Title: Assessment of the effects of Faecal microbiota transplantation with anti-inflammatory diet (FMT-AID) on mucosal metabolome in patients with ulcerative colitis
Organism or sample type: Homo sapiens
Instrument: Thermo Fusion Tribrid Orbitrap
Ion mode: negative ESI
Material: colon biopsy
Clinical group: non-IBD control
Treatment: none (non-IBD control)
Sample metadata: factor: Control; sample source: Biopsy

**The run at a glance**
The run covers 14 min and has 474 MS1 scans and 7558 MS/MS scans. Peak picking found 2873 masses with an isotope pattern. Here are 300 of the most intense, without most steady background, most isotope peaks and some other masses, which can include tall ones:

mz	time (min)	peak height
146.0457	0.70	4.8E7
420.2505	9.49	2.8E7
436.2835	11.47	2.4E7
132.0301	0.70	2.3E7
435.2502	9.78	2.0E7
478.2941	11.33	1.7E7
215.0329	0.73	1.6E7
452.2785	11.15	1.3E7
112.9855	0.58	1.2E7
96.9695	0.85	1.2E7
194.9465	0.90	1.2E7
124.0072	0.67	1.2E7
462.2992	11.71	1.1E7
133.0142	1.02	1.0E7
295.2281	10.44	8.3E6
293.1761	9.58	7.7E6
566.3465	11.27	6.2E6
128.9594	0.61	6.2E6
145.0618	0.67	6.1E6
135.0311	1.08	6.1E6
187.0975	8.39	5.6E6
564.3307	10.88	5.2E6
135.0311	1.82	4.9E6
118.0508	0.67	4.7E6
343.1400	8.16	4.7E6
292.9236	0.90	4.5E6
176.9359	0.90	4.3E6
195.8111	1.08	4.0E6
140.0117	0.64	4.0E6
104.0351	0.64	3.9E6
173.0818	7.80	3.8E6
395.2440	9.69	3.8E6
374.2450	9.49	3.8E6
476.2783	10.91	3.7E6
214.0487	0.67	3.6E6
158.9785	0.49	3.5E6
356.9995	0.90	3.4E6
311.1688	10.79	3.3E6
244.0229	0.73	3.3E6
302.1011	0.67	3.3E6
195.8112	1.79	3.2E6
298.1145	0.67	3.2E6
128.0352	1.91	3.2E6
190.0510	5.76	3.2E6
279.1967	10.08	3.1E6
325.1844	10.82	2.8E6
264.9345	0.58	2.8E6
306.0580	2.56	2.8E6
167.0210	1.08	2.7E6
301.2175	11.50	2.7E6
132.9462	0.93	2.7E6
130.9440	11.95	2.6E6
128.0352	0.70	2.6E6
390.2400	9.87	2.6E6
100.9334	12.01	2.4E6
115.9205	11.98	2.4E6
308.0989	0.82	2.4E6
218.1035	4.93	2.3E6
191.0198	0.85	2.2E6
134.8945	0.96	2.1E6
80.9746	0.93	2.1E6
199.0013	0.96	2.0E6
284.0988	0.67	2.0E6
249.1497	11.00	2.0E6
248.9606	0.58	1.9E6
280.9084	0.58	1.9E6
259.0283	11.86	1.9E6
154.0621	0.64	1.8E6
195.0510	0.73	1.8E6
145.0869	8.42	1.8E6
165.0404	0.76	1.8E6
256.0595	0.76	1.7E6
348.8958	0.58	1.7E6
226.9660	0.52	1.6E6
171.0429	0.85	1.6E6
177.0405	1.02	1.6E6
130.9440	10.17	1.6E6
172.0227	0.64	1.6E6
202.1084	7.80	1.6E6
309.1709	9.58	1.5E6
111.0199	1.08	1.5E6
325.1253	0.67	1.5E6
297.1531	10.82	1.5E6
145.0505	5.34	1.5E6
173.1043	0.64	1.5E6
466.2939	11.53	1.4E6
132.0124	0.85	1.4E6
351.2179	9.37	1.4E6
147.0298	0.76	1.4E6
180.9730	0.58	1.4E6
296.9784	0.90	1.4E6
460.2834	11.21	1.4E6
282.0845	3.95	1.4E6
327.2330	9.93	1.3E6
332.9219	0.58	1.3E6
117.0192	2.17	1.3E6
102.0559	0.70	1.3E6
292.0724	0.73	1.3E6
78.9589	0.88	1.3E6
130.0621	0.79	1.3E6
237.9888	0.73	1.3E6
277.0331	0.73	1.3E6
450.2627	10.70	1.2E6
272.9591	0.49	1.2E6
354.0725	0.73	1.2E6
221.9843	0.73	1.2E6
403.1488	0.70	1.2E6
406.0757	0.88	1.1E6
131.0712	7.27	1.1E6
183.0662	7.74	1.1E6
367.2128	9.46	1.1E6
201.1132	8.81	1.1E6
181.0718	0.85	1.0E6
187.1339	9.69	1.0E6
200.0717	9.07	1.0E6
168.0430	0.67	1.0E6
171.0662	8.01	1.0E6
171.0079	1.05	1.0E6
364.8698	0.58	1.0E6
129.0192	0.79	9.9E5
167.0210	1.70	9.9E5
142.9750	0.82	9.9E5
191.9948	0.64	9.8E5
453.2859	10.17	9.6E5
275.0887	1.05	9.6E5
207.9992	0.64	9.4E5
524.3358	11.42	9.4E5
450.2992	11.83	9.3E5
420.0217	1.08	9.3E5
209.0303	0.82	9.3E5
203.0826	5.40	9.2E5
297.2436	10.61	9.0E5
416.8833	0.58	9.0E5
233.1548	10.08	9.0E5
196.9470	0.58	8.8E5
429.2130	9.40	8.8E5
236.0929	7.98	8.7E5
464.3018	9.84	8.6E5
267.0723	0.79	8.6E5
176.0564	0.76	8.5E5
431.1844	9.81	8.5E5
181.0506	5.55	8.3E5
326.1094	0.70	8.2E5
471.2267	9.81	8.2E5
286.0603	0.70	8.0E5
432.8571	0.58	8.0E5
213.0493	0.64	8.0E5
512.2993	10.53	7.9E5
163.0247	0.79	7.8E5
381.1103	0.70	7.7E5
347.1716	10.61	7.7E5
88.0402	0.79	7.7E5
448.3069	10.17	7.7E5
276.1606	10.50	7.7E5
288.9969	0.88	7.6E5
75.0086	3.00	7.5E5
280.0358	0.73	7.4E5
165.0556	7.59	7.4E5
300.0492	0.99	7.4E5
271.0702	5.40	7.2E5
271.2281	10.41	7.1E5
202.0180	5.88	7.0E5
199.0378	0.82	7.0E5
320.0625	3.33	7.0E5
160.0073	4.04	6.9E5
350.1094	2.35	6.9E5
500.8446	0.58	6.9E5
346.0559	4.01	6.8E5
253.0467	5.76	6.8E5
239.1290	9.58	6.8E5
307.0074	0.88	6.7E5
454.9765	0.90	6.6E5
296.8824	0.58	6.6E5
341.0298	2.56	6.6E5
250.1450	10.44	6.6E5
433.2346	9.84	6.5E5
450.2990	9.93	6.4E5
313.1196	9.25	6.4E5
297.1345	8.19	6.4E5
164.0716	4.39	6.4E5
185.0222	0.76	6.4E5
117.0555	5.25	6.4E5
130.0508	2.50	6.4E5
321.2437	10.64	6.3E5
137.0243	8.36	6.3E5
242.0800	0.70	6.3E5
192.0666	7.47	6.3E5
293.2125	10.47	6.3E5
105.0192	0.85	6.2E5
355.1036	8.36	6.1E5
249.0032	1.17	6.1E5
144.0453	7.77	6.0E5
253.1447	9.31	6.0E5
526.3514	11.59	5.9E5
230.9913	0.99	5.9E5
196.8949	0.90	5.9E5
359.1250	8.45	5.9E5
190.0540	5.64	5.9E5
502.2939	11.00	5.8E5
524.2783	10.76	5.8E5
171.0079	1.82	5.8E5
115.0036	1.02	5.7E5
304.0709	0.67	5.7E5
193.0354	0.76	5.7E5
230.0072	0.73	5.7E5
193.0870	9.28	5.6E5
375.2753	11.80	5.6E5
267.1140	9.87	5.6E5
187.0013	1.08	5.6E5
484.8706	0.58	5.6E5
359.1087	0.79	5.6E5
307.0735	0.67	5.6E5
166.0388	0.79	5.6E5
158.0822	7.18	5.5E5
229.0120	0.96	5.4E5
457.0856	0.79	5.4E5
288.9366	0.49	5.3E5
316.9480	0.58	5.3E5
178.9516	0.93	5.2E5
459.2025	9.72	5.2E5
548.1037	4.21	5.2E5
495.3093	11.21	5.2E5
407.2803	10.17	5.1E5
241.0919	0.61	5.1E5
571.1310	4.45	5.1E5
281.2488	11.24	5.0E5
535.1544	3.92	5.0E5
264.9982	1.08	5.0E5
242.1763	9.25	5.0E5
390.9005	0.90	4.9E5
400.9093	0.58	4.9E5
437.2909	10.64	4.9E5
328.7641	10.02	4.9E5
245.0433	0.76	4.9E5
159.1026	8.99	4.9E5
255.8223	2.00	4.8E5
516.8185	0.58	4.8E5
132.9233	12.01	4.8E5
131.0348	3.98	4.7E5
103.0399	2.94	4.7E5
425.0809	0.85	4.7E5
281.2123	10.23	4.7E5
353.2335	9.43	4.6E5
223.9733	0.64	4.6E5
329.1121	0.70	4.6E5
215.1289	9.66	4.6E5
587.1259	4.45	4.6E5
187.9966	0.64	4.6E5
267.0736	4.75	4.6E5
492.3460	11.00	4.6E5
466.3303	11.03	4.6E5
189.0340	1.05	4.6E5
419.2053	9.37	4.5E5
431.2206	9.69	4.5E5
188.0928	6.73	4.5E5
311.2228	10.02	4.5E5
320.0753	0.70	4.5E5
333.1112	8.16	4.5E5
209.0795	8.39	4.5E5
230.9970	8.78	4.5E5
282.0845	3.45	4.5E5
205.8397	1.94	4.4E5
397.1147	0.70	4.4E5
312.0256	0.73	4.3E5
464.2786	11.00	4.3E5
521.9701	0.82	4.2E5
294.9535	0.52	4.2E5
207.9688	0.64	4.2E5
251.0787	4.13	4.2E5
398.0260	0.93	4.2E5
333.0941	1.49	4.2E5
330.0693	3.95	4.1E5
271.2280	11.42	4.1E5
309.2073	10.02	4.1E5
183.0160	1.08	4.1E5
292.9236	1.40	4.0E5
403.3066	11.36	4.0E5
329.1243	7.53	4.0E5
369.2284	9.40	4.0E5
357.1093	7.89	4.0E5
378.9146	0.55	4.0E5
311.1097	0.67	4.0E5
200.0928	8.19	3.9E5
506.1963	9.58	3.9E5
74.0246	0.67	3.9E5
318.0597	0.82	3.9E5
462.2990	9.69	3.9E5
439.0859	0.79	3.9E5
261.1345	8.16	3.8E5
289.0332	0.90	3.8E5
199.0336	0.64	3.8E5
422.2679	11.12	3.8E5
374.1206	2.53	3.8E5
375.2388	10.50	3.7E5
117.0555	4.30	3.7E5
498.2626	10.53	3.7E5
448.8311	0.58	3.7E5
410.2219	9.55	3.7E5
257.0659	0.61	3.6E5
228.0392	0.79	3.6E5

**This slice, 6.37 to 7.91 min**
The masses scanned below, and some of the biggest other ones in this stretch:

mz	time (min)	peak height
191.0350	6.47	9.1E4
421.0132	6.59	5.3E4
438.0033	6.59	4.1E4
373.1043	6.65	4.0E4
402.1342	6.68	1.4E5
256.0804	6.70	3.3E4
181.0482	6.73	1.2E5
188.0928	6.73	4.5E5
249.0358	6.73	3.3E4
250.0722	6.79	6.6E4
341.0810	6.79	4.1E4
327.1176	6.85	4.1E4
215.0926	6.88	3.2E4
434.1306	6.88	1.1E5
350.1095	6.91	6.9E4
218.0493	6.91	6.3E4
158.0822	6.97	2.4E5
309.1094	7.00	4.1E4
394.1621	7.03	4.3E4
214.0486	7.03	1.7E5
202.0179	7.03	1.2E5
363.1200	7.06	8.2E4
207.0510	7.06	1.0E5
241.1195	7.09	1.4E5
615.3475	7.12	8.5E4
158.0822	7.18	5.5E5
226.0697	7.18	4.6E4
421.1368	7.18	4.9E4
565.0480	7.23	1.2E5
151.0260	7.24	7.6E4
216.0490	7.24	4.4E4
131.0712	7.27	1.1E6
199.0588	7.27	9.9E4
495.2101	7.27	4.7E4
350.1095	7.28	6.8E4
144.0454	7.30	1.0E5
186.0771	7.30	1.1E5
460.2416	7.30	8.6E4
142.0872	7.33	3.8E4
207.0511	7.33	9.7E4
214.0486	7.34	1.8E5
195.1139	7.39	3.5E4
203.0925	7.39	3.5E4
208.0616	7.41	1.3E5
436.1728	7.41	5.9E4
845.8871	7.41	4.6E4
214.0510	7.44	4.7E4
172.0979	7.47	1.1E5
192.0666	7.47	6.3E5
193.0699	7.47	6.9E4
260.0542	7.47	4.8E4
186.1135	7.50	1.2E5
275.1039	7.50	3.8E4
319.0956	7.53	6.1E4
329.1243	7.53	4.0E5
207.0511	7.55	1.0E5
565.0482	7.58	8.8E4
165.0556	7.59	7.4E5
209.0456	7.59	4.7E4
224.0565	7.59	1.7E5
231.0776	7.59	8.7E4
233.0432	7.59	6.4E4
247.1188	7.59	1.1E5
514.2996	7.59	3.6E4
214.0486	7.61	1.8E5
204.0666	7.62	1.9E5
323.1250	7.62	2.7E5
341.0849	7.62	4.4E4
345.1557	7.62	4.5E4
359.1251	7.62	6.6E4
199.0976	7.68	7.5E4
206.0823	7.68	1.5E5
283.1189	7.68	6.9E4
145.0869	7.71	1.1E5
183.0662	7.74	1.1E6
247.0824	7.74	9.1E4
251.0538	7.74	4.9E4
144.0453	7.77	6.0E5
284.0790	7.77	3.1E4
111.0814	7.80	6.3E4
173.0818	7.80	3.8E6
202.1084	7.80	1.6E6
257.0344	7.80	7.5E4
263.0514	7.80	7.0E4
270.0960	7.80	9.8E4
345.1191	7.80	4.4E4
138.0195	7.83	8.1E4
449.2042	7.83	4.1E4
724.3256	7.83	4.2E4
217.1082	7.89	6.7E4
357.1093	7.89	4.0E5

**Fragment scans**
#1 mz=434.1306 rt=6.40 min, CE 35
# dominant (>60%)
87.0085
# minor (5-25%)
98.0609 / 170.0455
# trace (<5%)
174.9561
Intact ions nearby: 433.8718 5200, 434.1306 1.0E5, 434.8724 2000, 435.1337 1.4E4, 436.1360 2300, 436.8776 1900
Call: Ion formula probably C17H24NO12-.
Chance of each structure for C17H25NO12 [M-H]-: CC(=O)NC1C(O)CC(O)(C(=O)O)OC1C(OC(C)=O)C(COC(C)=O)OC(C)=O: 0.33 | not listed: 0.67
Annotated peaks: m/z 170.0455 C7H8NO4- | m/z 98.0609 C5H8NO- | m/z 87.0085 C3H3O3-

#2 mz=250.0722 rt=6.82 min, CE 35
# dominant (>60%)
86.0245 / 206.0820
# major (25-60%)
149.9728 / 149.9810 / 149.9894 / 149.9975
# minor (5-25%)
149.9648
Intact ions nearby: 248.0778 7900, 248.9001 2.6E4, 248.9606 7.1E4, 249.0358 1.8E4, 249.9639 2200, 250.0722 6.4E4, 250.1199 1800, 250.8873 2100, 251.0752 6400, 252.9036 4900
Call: Ion formula probably C12H12NO5-.
Chance of each structure for C12H13NO5 [M-H]-: 3-(3-carboxy-5-hydroxyphenyl)pyrrolidine-2-carboxylic acid, O=C(O)c1cc(O)cc(C2CCNC2C(=O)O)c1: 0.12 | not listed: 0.88
Annotated peaks: m/z 206.0820 C11H12NO3- loss of CO2 | m/z 86.0245 C3H4NO2-

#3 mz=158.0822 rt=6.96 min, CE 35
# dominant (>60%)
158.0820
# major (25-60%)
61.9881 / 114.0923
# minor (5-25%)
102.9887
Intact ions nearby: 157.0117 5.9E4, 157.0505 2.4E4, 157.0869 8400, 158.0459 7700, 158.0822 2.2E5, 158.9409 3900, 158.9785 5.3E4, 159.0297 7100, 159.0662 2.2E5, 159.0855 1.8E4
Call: Ion formula C7H12NO3-; adduct and structure open.
Annotated peaks: m/z 158.0820 C7H12NO3- (precursor) | m/z 114.0923 C6H12NO- loss of CO2

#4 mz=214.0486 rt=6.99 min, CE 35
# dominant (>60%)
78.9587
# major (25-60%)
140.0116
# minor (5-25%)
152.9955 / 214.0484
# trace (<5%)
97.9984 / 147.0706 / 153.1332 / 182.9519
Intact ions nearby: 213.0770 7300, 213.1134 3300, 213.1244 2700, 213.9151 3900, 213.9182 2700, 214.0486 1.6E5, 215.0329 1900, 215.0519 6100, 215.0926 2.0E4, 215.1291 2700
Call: Ion formula C5H13NO6P-; adduct and structure open. Likely class: Glycerophospholipids.
Annotated peaks: m/z 214.0484 C5H13NO6P- (precursor) | m/z 152.9955 C3H6O5P- loss of C2H7NO | m/z 140.0116 C2H7NO4P- loss of C3H6O2 | m/z 78.9587 O3P-

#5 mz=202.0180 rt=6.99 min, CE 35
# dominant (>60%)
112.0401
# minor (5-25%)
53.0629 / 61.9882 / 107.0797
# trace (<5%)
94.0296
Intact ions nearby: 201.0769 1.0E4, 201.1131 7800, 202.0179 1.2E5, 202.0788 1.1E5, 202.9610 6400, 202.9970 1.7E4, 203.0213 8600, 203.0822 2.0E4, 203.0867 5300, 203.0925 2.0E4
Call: Ion formula C7H8NO4S-; adduct and structure open. Likely class: Carboxylic acids and derivatives.
Annotated peaks: m/z 112.0401 C5H6NO2- loss of C2H2O2S | m/z 94.0296 C5H4NO-

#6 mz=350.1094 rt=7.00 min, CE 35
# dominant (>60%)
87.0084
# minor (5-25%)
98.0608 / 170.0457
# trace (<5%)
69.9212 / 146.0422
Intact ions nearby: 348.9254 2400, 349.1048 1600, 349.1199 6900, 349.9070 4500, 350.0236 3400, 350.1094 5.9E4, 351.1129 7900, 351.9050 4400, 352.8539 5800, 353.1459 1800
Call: Ion formula C13H20NO10-; adduct and structure open. Likely class: Organooxygen compounds.
Annotated peaks: m/z 170.0457 C7H8NO4- | m/z 98.0608 C5H8NO- | m/z 87.0084 C3H3O3-

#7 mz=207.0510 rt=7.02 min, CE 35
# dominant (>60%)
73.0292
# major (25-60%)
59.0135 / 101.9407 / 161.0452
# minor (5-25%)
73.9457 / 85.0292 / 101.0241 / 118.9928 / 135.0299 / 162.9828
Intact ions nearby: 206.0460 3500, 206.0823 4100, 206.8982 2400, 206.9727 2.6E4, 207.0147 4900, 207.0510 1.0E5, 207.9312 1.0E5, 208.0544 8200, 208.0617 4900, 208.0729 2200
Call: Ion formula C7H11O7-; adduct and structure open.
Annotated peaks: m/z 161.0452 C6H9O5- loss of CH2O2 | m/z 135.0299 C4H7O5- loss of C3H4O2 | m/z 101.0241 C4H5O3- | m/z 85.0292 C4H5O2- | m/z 73.0292 C3H5O2- | m/z 59.0135 C2H3O2-

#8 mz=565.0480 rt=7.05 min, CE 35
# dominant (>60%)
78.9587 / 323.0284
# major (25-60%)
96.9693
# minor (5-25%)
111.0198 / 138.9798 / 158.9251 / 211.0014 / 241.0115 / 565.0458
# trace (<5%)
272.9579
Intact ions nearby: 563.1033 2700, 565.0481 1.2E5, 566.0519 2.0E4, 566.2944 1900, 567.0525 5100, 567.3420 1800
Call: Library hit: Uridine diphosphate glucose; C15H24N2O17P2; [M-H]-; O=c1nc(O)ccn1C1OC(COP(=O)(O)OP(=O)(O)OC2OC(CO)C(O)C(O)C2O)C(O)C1O. Regioisomers cannot be ruled out by MS2. (Pyrimidine nucleotides).
Annotated peaks: m/z 565.0458 C15H23N2O17P2- (precursor) | m/z 323.0284 C9H12N2O9P- | m/z 241.0115 C6H10O8P- | m/z 211.0014 C5H8O7P- | m/z 138.9798 C2H4O5P- | m/z 111.0198 C4H3N2O2- | m/z 96.9693 H2O4P- | m/z 78.9587 O3P-

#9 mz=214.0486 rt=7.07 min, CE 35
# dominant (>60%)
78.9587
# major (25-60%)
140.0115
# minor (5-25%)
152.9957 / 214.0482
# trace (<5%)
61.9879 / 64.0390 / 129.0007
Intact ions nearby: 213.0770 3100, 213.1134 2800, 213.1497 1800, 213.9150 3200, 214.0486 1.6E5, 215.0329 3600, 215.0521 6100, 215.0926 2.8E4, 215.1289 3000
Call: Ion formula C5H13NO6P-; adduct and structure open. Likely class: Glycerophospholipids.
Annotated peaks: m/z 214.0482 C5H13NO6P- (precursor) | m/z 152.9957 C3H6O5P- loss of C2H7NO | m/z 140.0115 C2H7NO4P- loss of C3H6O2 | m/z 78.9587 O3P-

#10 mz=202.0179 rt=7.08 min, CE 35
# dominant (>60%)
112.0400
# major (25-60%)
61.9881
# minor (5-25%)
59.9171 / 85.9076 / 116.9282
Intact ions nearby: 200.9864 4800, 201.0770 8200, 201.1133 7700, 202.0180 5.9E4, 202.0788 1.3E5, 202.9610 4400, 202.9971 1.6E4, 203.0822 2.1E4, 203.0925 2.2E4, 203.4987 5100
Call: Ion formula C7H8NO4S-; adduct and structure open.
Annotated peaks: m/z 112.0400 C5H6NO2- loss of C2H2O2S

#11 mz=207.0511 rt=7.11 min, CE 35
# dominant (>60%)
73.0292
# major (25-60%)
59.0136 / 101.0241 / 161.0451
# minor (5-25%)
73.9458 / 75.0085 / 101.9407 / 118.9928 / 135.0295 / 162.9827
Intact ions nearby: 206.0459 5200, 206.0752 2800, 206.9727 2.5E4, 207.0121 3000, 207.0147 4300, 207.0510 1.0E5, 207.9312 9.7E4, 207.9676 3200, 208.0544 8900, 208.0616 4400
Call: Ion formula C7H11O7-; adduct and structure open. Likely class: Organooxygen compounds.
Annotated peaks: m/z 161.0451 C6H9O5- loss of CH2O2 | m/z 135.0295 C4H7O5- loss of C3H4O2 | m/z 101.0241 C4H5O3- | m/z 75.0085 C2H3O3- | m/z 73.0292 C3H5O2- | m/z 59.0136 C2H3O2-

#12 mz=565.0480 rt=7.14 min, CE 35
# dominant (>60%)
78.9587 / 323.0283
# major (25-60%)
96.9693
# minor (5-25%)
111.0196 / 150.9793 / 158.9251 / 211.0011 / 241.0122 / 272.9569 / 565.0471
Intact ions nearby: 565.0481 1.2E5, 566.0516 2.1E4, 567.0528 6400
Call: [M-H]- of Uridine diphosphate glucose (C15H24N2O17P2); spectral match. O=c1nc(O)ccn1C1OC(COP(=O)(O)OP(=O)(O)OC2OC(CO)C(O)C(O)C2O)C(O)C1O Regioisomers cannot be ruled out by MS2. Class: Nucleosides, nucleotides, and analogues / Pyrimidine nucleotides.
Annotated peaks: m/z 565.0471 C15H23N2O17P2- (precursor) | m/z 323.0283 C9H12N2O9P- | m/z 241.0122 C6H10O8P- | m/z 211.0011 C5H8O7P- | m/z 150.9793 C3H4O5P- | m/z 111.0196 C4H3N2O2- | m/z 96.9693 H2O4P- | m/z 78.9587 O3P-

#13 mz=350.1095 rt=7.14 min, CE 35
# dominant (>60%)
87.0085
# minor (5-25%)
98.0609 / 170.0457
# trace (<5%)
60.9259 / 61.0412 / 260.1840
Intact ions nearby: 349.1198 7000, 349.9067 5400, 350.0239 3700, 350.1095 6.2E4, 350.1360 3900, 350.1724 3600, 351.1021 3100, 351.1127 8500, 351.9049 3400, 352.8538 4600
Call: Ion C13H20NO10-, likely [M-H]- of C13H21NO10; structure open. Likely class: Organooxygen compounds.
Chance of each structure for C13H21NO10 [M-H]-: N-Acetyl-9-O-acetylneuraminic acid, CC(=O)NC1C(O)CC(O)(C(=O)O)OC1C(O)C(O)COC(C)=O: 0.47 | 7-O-Acetyl-N-acetylneuraminic acid, CC(=O)NC1C(O)CC(O)(C(=O)O)OC1C(OC(C)=O)C(O)CO: 0.10 | CC(=O)NC(C(O)CC(=O)C(=O)O)C(O)C(O)C(O)COC(C)=O: 0.05 | CC(=O)NC1C(O)CC(O)(C(=O)O)OC1C(O)C(CO)OC(C)=O: 0.04 | CC(=O)NC1C(OC(C)=O)CC(O)(C(=O)O)OC1C(O)C(O)CO: 0.03 | not listed: 0.31
Annotated peaks: m/z 170.0457 C7H8NO4- | m/z 98.0609 C5H8NO- | m/z 87.0085 C3H3O3-

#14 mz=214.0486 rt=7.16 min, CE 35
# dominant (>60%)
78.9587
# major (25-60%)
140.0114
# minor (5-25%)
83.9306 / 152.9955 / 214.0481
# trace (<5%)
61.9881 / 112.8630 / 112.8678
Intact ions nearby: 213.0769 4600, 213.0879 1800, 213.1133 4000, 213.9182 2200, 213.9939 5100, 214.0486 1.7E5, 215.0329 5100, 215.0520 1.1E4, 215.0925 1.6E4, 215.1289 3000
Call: Ion formula C5H13NO6P-; adduct and structure open. Likely class: Glycerophospholipids.
Annotated peaks: m/z 214.0481 C5H13NO6P- (precursor) | m/z 152.9955 C3H6O5P- loss of C2H7NO | m/z 140.0114 C2H7NO4P- loss of C3H6O2 | m/z 78.9587 O3P-

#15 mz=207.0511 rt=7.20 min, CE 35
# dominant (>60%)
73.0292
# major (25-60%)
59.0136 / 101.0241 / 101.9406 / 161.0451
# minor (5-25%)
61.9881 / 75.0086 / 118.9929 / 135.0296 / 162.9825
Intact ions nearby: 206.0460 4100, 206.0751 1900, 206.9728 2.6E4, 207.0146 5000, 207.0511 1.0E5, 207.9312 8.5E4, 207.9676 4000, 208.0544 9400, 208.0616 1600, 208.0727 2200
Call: Ion formula C7H11O7-; adduct and structure open.
Annotated peaks: m/z 161.0451 C6H9O5- loss of CH2O2 | m/z 135.0296 C4H7O5- loss of C3H4O2 | m/z 101.0241 C4H5O3- | m/z 75.0086 C2H3O3- | m/z 73.0292 C3H5O2- | m/z 59.0136 C2H3O2-

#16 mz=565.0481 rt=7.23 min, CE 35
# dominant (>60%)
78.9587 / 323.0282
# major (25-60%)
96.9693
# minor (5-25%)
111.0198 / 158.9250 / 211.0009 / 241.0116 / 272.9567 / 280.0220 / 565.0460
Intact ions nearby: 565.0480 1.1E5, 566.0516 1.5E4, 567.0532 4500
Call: Uridine diphosphate glucose, C15H24N2O17P2, [M-H]-, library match (level 2). SMILES C(OP(=O)(O)OP(=O)(O)OC1OC(CO)C(O)C(O)C1O)C1OC(n2ccc(O)nc2=O)C(O)C1O Stereochemistry is not determined.
Annotated peaks: m/z 565.0460 C15H23N2O17P2- (precursor) | m/z 323.0282 C9H12N2O9P- | m/z 280.0220 C8H11NO8P- | m/z 241.0116 C6H10O8P- | m/z 211.0009 C5H8O7P- | m/z 111.0198 C4H3N2O2- | m/z 96.9693 H2O4P- | m/z 78.9587 O3P-

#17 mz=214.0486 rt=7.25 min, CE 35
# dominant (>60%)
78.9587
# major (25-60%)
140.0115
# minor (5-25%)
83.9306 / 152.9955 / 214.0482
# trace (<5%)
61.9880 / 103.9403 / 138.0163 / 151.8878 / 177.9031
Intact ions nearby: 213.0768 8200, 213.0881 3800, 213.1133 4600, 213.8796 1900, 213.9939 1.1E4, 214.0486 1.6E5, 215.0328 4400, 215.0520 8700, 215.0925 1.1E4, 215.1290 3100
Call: Ion formula C5H13NO6P-; adduct and structure open. Likely class: Glycerophospholipids.
Annotated peaks: m/z 214.0482 C5H13NO6P- (precursor) | m/z 152.9955 C3H6O5P- loss of C2H7NO | m/z 140.0115 C2H7NO4P- loss of C3H6O2 | m/z 78.9587 O3P-

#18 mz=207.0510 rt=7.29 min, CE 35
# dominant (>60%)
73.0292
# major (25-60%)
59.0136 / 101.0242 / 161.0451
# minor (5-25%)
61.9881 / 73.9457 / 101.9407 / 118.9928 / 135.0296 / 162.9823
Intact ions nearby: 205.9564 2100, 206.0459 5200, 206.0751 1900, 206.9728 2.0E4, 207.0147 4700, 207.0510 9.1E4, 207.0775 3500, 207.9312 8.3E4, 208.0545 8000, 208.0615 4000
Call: Ion formula C7H11O7-; adduct and structure open.
Annotated peaks: m/z 161.0451 C6H9O5- loss of CH2O2 | m/z 135.0296 C4H7O5- loss of C3H4O2 | m/z 101.0242 C4H5O3- | m/z 73.0292 C3H5O2- | m/z 59.0136 C2H3O2-

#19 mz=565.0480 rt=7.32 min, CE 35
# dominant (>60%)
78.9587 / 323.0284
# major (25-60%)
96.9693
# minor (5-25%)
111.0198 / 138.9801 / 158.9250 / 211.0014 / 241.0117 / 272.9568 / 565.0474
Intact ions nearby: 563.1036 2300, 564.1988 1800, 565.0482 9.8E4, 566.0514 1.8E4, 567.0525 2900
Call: Neutral formula C15H24N2O17P2 ([M-H]-); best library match Uridine diphosphate glucose, SMILES O=c1nc(O)ccn1C1OC(COP(=O)(O)OP(=O)(O)OC2OC(CO)C(O)C(O)C2O)C(O)C1O. No standard was run, so an isomer is possible. (Nucleosides, nucleotides, and analogues > Pyrimidine nucleotides).
Annotated peaks: m/z 565.0474 C15H23N2O17P2- (precursor) | m/z 323.0284 C9H12N2O9P- | m/z 241.0117 C6H10O8P- | m/z 211.0014 C5H8O7P- | m/z 138.9801 C2H4O5P- | m/z 111.0198 C4H3N2O2- | m/z 96.9693 H2O4P- | m/z 78.9587 O3P-

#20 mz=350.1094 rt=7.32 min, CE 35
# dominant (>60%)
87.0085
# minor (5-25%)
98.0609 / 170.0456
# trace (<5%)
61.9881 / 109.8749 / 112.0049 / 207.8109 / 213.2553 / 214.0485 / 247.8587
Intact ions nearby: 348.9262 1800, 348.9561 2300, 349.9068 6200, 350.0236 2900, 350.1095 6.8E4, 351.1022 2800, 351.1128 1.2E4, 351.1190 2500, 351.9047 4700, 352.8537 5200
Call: Ion C13H20NO10-, likely [M-H]- of C13H21NO10; structure open. Likely class: Organooxygen compounds.
Chance of each structure for C13H21NO10 [M-H]-: N-Acetyl-9-O-acetylneuraminic acid, CC(=O)NC1C(O)CC(O)(C(=O)O)OC1C(O)C(O)COC(C)=O: 0.47 | 7-O-Acetyl-N-acetylneuraminic acid, CC(=O)NC1C(O)CC(O)(C(=O)O)OC1C(OC(C)=O)C(O)CO: 0.10 | CC(=O)NC(C(O)CC(=O)C(=O)O)C(O)C(O)C(O)COC(C)=O: 0.05 | CC(=O)NC1C(O)CC(O)(C(=O)O)OC1C(O)C(CO)OC(C)=O: 0.04 | CC(=O)NC1C(OC(C)=O)CC(O)(C(=O)O)OC1C(O)C(O)CO: 0.03 | not listed: 0.31
Annotated peaks: m/z 170.0456 C7H8NO4- | m/z 98.0609 C5H8NO- | m/z 87.0085 C3H3O3-

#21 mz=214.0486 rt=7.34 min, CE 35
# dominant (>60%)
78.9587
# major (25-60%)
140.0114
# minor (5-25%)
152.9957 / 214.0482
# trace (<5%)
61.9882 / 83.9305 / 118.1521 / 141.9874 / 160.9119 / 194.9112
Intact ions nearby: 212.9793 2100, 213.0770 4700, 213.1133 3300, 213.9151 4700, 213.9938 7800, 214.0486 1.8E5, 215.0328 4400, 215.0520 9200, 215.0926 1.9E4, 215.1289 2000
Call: Ion formula C5H13NO6P-; adduct and structure open. Likely class: Glycerophospholipids.
Annotated peaks: m/z 214.0482 C5H13NO6P- (precursor) | m/z 152.9957 C3H6O5P- loss of C2H7NO | m/z 140.0114 C2H7NO4P- loss of C3H6O2 | m/z 78.9587 O3P-

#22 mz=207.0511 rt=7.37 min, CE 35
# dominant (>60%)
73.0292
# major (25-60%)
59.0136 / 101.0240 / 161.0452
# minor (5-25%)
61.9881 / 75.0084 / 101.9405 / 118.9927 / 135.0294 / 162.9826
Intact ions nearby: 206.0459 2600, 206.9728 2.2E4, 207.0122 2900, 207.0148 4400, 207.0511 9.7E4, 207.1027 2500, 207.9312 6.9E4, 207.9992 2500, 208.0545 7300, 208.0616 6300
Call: Ion formula C7H11O7-; adduct and structure open. Likely class: Organooxygen compounds.
Annotated peaks: m/z 161.0452 C6H9O5- loss of CH2O2 | m/z 135.0294 C4H7O5- loss of C3H4O2 | m/z 101.0240 C4H5O3- | m/z 75.0084 C2H3O3- | m/z 73.0292 C3H5O2- | m/z 59.0136 C2H3O2-

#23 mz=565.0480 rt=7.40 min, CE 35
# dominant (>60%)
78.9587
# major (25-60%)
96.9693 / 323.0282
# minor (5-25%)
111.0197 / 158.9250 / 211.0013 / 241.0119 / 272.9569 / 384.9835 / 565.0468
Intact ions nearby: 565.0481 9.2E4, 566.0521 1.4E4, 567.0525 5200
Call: Neutral formula C15H24N2O17P2 ([M-H]-); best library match Uridine diphosphate glucose, SMILES O=c1nc(O)ccn1C1OC(COP(=O)(O)OP(=O)(O)OC2OC(CO)C(O)C(O)C2O)C(O)C1O. A positional isomer or stereoisomer could give the same spectrum. Belongs to Pyrimidine nucleotides.
Annotated peaks: m/z 565.0468 C15H23N2O17P2- (precursor) | m/z 384.9835 C9H11N2O11P2- | m/z 323.0282 C9H12N2O9P- | m/z 241.0119 C6H10O8P- | m/z 211.0013 C5H8O7P- | m/z 111.0197 C4H3N2O2- | m/z 96.9693 H2O4P- | m/z 78.9587 O3P-

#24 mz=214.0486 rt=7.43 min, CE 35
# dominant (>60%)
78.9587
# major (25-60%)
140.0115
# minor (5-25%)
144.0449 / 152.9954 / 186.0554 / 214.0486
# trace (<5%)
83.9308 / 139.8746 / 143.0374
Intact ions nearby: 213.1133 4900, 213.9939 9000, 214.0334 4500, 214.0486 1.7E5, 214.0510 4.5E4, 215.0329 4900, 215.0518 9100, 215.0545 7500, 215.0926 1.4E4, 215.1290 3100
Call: Ion formula C5H13NO6P-; adduct and structure open. Likely class: Glycerophospholipids.
Annotated peaks: m/z 214.0486 C5H13NO6P- (precursor) | m/z 152.9954 C3H6O5P- loss of C2H7NO | m/z 140.0115 C2H7NO4P- loss of C3H6O2 | m/z 78.9587 O3P-

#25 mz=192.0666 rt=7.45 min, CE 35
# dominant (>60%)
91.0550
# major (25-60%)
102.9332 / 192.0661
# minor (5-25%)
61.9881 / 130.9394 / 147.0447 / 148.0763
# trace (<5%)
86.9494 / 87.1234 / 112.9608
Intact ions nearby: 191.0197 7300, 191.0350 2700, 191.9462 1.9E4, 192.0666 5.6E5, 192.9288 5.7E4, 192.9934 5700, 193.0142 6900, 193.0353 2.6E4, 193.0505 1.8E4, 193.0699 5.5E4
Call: Ion formula C10H10NO3-; adduct and structure open. Likely class: Carboxylic acids and derivatives.
Annotated peaks: m/z 192.0661 C10H10NO3- (precursor) | m/z 148.0763 C9H10NO- loss of CO2 | m/z 147.0447 C9H7O2- loss of CH3NO | m/z 91.0550 C7H7-

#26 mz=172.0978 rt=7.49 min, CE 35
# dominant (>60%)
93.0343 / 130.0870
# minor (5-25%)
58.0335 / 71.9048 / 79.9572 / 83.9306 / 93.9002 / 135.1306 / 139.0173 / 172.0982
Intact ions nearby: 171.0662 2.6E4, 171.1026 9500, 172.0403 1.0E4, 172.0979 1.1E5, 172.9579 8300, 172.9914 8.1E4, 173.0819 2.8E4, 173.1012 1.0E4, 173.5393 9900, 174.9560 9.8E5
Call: Ion C8H14NO3-, likely [M-H]- of C8H15NO3; structure open.
Chance of each structure for C8H15NO3 [M-H]-: N-acetyl-l-leucine, CC(=O)NC(CC(C)C)C(=O)O: 0.32 | N-Acetyl-allo-isoleucine, CCC(C)C(NC(C)=O)C(=O)O: 0.10 | N-acetyl-d-norleucine, CCCCC(NC(C)=O)C(=O)O: 0.07 | not listed: 0.51
Annotated peaks: m/z 172.0982 C8H14NO3- (precursor) | m/z 130.0870 C6H12NO2- loss of C2H2O | m/z 93.0343 C6H5O-

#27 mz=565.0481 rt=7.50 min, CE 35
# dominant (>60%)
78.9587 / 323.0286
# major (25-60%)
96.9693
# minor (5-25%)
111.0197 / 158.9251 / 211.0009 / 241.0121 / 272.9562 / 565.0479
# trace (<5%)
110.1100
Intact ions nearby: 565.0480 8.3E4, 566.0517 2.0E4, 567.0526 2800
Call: Uridine diphosphate glucose, C15H24N2O17P2, [M-H]-, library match (level 2). SMILES Oc1ccn(C2OC(COP(=O)(O)OP(=O)(O)OC3OC(CO)C(O)C(O)C3O)C(O)C2O)c(=O)n1 Isomers are not excluded. Class: Pyrimidine nucleotides.
Annotated peaks: m/z 565.0479 C15H23N2O17P2- (precursor) | m/z 272.9562 C5H7O9P2- | m/z 241.0121 C6H10O8P- | m/z 211.0009 C5H8O7P- | m/z 111.0197 C4H3N2O2- | m/z 96.9693 H2O4P- | m/z 78.9587 O3P-

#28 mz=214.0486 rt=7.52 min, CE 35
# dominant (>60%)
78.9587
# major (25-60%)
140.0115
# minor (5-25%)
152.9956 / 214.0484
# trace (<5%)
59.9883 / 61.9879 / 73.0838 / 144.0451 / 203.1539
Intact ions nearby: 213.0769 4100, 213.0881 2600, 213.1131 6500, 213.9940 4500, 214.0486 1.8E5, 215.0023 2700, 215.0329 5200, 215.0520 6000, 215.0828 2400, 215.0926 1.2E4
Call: Ion formula C5H13NO6P-; adduct and structure open. Likely class: Glycerophospholipids.
Annotated peaks: m/z 214.0484 C5H13NO6P- (precursor) | m/z 152.9956 C3H6O5P- loss of C2H7NO | m/z 140.0115 C2H7NO4P- loss of C3H6O2 | m/z 78.9587 O3P-

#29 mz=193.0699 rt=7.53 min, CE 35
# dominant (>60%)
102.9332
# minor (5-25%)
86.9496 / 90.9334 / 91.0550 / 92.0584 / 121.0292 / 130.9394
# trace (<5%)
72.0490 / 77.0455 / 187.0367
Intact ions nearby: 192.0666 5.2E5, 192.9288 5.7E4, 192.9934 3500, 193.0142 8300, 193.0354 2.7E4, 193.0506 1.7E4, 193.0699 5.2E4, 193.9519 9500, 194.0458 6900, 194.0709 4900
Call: Ion formula C10H10NO3-; adduct and structure open. The selected precursor is its M+1 isotope peak. The spectrum may be mixed.

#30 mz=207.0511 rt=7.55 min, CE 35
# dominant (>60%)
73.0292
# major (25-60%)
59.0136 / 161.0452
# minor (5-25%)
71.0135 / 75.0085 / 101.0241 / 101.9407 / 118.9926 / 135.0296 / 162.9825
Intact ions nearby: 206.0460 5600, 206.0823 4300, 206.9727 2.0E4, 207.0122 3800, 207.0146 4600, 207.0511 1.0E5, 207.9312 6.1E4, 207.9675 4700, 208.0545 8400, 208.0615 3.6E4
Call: Ion formula C7H11O7-; adduct and structure open. Likely class: Organooxygen compounds.
Annotated peaks: m/z 161.0452 C6H9O5- loss of CH2O2 | m/z 135.0296 C4H7O5- loss of C3H4O2 | m/z 101.0241 C4H5O3- | m/z 75.0085 C2H3O3- | m/z 73.0292 C3H5O2- | m/z 71.0135 C3H3O2- | m/z 59.0136 C2H3O2-

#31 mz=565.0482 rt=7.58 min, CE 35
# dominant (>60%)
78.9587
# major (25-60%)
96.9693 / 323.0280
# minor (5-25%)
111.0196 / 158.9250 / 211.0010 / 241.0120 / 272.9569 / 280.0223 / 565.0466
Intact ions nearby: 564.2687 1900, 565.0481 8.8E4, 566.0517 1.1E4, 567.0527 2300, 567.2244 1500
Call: Level 2: Uridine diphosphate glucose | C15H24N2O17P2 | [M-H]- | O=c1nc(O)ccn1C1OC(COP(=O)(O)OP(=O)(O)OC2OC(CO)C(O)C(O)C2O)C(O)C1O A positional isomer or stereoisomer could give the same spectrum. Belongs to Nucleosides, nucleotides, and analogues / Pyrimidine nucleotides.
Annotated peaks: m/z 565.0466 C15H23N2O17P2- (precursor) | m/z 323.0280 C9H12N2O9P- | m/z 280.0223 C8H11NO8P- | m/z 241.0120 C6H10O8P- | m/z 211.0010 C5H8O7P- | m/z 111.0196 C4H3N2O2- | m/z 96.9693 H2O4P- | m/z 78.9587 O3P-

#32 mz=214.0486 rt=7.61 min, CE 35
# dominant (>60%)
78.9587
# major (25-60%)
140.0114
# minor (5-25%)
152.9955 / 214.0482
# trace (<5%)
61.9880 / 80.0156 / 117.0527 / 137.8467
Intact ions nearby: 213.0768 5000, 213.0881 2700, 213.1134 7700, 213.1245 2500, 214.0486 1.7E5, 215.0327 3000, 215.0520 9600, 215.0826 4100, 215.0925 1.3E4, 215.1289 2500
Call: Ion formula C5H13NO6P-; adduct and structure open. Likely class: Glycerophospholipids.
Annotated peaks: m/z 214.0482 C5H13NO6P- (precursor) | m/z 152.9955 C3H6O5P- loss of C2H7NO | m/z 140.0114 C2H7NO4P- loss of C3H6O2 | m/z 78.9587 O3P-

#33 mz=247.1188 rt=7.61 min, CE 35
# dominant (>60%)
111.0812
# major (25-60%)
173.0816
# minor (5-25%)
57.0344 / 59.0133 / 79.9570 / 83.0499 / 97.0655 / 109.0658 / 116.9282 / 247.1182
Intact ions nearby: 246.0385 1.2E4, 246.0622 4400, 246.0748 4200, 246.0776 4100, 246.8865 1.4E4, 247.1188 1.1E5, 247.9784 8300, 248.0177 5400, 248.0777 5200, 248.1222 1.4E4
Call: Ion formula C11H19O6-; adduct and structure open.
Annotated peaks: m/z 247.1182 C11H19O6- (precursor) | m/z 173.0816 C8H13O4- loss of C3H6O2 | m/z 111.0812 C7H11O- | m/z 109.0658 C7H9O- | m/z 97.0655 C6H9O- | m/z 83.0499 C5H7O- | m/z 59.0133 C2H3O2- | m/z 57.0344 C3H5O-

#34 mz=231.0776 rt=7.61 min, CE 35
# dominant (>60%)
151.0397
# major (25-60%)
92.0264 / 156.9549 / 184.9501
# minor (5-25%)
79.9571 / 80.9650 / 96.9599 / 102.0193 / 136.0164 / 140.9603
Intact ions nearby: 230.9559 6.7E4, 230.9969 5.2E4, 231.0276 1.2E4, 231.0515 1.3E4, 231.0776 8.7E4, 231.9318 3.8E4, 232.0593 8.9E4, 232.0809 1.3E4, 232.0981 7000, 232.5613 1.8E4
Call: Ion C12H11N2O3-, likely [M-H]- of C12H12N2O3; structure open. The spectrum may be mixed.
Annotated peaks: m/z 151.0397 C8H7O3- loss of C4H4N2 | m/z 136.0164 C7H4O3-• | m/z 102.0193 C3H4NO3- | m/z 92.0264 C6H4O-•

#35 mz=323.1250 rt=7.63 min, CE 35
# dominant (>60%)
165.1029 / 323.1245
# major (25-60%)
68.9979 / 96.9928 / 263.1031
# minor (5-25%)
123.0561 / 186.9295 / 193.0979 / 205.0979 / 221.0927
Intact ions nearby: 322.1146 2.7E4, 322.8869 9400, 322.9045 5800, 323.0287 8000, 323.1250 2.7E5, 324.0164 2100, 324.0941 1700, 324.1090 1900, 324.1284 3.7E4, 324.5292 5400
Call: Mass differences fit C2H4O2 to 263.1031. Candidate ion formulas, none certain: C15H19N2O6-, score 0.83. If right, neutral C15H20N2O6, [M-H]-. Assuming C15H19N2O6-: fragments: 263.1031 C13H15N2O4-, 221.0927 C11H13N2O3-, 205.0979 C11H13N2O2-, 193.0979 C10H13N2O2-, 165.1029 C9H13N2O-, 123.0561 C6H7N2O-, 96.9928 C4HO3-, 68.9979 C3HO2-.

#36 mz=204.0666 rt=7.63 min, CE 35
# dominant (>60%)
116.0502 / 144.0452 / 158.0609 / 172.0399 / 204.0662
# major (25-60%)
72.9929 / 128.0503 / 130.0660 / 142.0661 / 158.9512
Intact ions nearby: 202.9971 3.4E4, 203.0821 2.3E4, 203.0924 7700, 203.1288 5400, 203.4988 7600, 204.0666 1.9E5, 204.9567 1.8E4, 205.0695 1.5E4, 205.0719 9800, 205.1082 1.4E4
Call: Ion formula C11H10NO3-; adduct and structure open. Likely class: Indoles and derivatives.
Annotated peaks: m/z 204.0662 C11H10NO3- (precursor) | m/z 172.0399 C10H6NO2- loss of CH4O | m/z 158.0609 C10H8NO- loss of CH2O2 | m/z 144.0452 C9H6NO- loss of C2H4O2 | m/z 142.0661 C10H8N- loss of CH2O3 | m/z 130.0660 C9H8N- loss of C2H2O3 | m/z 128.0503 C9H6N- loss of C2H4O3 | m/z 116.0502 C8H6N- loss of C3H4O3 | m/z 72.9929 C2HO3-

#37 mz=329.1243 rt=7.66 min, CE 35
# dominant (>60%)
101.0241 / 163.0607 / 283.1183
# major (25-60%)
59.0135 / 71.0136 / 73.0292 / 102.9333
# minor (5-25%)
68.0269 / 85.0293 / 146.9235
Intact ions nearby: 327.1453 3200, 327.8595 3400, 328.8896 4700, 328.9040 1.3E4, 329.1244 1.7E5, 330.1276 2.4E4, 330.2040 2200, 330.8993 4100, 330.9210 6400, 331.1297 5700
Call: Ion formula C15H21O8-; adduct and structure open.
Annotated peaks: m/z 283.1183 C14H19O6- loss of CH2O2 | m/z 163.0607 C6H11O5- | m/z 101.0241 C4H5O3- | m/z 85.0293 C4H5O2- | m/z 73.0292 C3H5O2- | m/z 71.0136 C3H3O2- | m/z 59.0135 C2H3O2-

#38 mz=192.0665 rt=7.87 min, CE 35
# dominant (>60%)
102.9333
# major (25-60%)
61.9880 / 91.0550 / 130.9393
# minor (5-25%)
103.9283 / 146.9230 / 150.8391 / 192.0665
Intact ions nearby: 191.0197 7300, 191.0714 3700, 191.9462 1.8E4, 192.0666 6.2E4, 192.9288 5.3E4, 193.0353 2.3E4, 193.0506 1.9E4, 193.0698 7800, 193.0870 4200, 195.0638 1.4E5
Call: Ion formula C10H10NO3-; adduct and structure open. Some main peaks are unassigned, so the spectrum may be mixed.

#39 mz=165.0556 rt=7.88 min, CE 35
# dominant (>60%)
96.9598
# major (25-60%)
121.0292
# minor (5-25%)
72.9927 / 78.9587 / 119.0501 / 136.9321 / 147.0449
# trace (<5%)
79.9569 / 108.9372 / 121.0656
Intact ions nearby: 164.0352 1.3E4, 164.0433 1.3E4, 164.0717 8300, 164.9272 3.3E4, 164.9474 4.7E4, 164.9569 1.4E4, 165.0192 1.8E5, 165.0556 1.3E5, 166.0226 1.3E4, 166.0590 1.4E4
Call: Ion formula C9H9O3-; adduct and structure open. Some main peaks are unassigned, so the spectrum may be mixed. The spectrum may be mixed.

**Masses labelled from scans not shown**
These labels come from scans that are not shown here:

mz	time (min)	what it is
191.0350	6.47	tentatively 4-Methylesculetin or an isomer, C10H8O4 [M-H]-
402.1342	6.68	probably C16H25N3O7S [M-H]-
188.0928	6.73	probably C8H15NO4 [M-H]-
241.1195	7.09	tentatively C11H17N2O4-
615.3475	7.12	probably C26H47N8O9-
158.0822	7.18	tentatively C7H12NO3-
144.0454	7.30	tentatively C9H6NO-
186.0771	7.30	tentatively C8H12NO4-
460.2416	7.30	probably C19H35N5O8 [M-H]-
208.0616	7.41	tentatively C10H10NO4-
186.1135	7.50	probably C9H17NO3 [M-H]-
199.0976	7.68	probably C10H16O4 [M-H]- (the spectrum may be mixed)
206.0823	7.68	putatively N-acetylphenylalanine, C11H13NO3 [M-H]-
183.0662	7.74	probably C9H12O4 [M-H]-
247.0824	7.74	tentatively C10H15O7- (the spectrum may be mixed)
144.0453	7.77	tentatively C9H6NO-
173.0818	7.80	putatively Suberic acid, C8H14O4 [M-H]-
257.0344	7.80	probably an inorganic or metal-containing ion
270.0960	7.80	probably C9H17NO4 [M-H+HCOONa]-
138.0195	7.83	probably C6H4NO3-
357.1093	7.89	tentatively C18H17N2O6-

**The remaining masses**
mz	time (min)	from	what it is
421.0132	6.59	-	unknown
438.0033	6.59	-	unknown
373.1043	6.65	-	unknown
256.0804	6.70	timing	probably [M-H+HCOONa]- of the molecule that gives 188.0928 (C8H15NO4)
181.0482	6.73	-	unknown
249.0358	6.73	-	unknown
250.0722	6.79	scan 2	tentatively C12H12NO5-
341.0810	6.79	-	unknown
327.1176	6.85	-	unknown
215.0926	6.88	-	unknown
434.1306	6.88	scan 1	tentatively C17H24NO12-
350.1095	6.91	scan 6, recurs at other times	C13H20NO10- (perhaps background, or a peak's tail)
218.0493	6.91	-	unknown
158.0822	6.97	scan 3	C7H12NO3-
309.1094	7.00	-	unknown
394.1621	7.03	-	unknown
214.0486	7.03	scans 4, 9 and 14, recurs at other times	C5H13NO6P- (perhaps background, or a peak's tail)
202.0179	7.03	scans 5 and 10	C7H8NO4S-
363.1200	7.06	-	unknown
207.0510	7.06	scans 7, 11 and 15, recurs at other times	C7H11O7- (perhaps background, or a peak's tail)
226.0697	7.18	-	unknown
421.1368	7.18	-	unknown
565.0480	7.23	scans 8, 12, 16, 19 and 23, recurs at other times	putatively Uridine diphosphate glucose or an isomer, C15H24N2O17P2 [M-H]- (perhaps background, or a peak's tail)
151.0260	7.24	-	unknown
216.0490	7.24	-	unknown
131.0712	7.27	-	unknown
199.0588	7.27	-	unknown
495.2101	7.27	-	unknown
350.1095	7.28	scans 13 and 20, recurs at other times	probably C13H21NO10 [M-H]- (perhaps background, or a peak's tail)
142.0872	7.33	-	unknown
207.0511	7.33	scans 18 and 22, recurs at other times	C7H11O7- (perhaps background, or a peak's tail)
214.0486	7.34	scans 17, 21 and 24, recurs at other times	C5H13NO6P- (perhaps background, or a peak's tail)
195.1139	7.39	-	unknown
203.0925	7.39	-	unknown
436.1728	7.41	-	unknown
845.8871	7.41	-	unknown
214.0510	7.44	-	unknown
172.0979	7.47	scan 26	probably C8H15NO3 [M-H]-
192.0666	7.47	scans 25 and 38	C10H10NO3-
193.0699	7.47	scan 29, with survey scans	probably an isotope peak of 192.0666
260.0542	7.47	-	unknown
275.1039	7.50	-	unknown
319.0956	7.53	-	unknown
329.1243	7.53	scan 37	C15H21O8-
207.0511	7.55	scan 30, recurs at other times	C7H11O7- (perhaps background, or a peak's tail)
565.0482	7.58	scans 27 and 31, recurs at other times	putatively Uridine diphosphate glucose or an isomer, C15H24N2O17P2 [M-H]- (perhaps background, or a peak's tail)
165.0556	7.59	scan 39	probably C9H9O3- (the spectrum may be mixed)
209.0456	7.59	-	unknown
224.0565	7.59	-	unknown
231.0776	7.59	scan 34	probably C12H12N2O3 [M-H]- (the spectrum may be mixed)
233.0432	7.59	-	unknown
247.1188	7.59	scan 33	C11H19O6-
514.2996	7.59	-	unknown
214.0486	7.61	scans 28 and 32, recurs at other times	C5H13NO6P- (perhaps background, or a peak's tail)
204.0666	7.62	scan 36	C11H10NO3-
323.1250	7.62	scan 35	unknown
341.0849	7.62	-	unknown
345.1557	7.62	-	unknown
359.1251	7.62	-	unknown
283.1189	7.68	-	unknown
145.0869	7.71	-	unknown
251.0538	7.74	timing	probably [M-H+HCOONa]- of the molecule that gives 183.0662 (C9H12O4)
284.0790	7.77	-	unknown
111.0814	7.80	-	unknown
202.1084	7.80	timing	probably [M-H]- of the molecule that gives 270.0960 (C9H17NO4)
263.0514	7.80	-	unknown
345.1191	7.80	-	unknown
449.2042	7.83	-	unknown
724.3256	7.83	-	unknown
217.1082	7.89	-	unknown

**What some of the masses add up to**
- At 6.73 min, 2 masses probably come from one molecule, C8H15NO4: 188.0928 [M-H]- and 256.0804 [M-H+HCOONa]-.
- At 7.74 min, 2 masses probably come from one molecule, C9H12O4: 183.0662 [M-H]- and 251.0538 [M-H+HCOONa]-.
- At 7.80 min, 2 masses probably come from one molecule, C9H17NO4: 270.0960 [M-H+HCOONa]- and 202.1084 [M-H]-.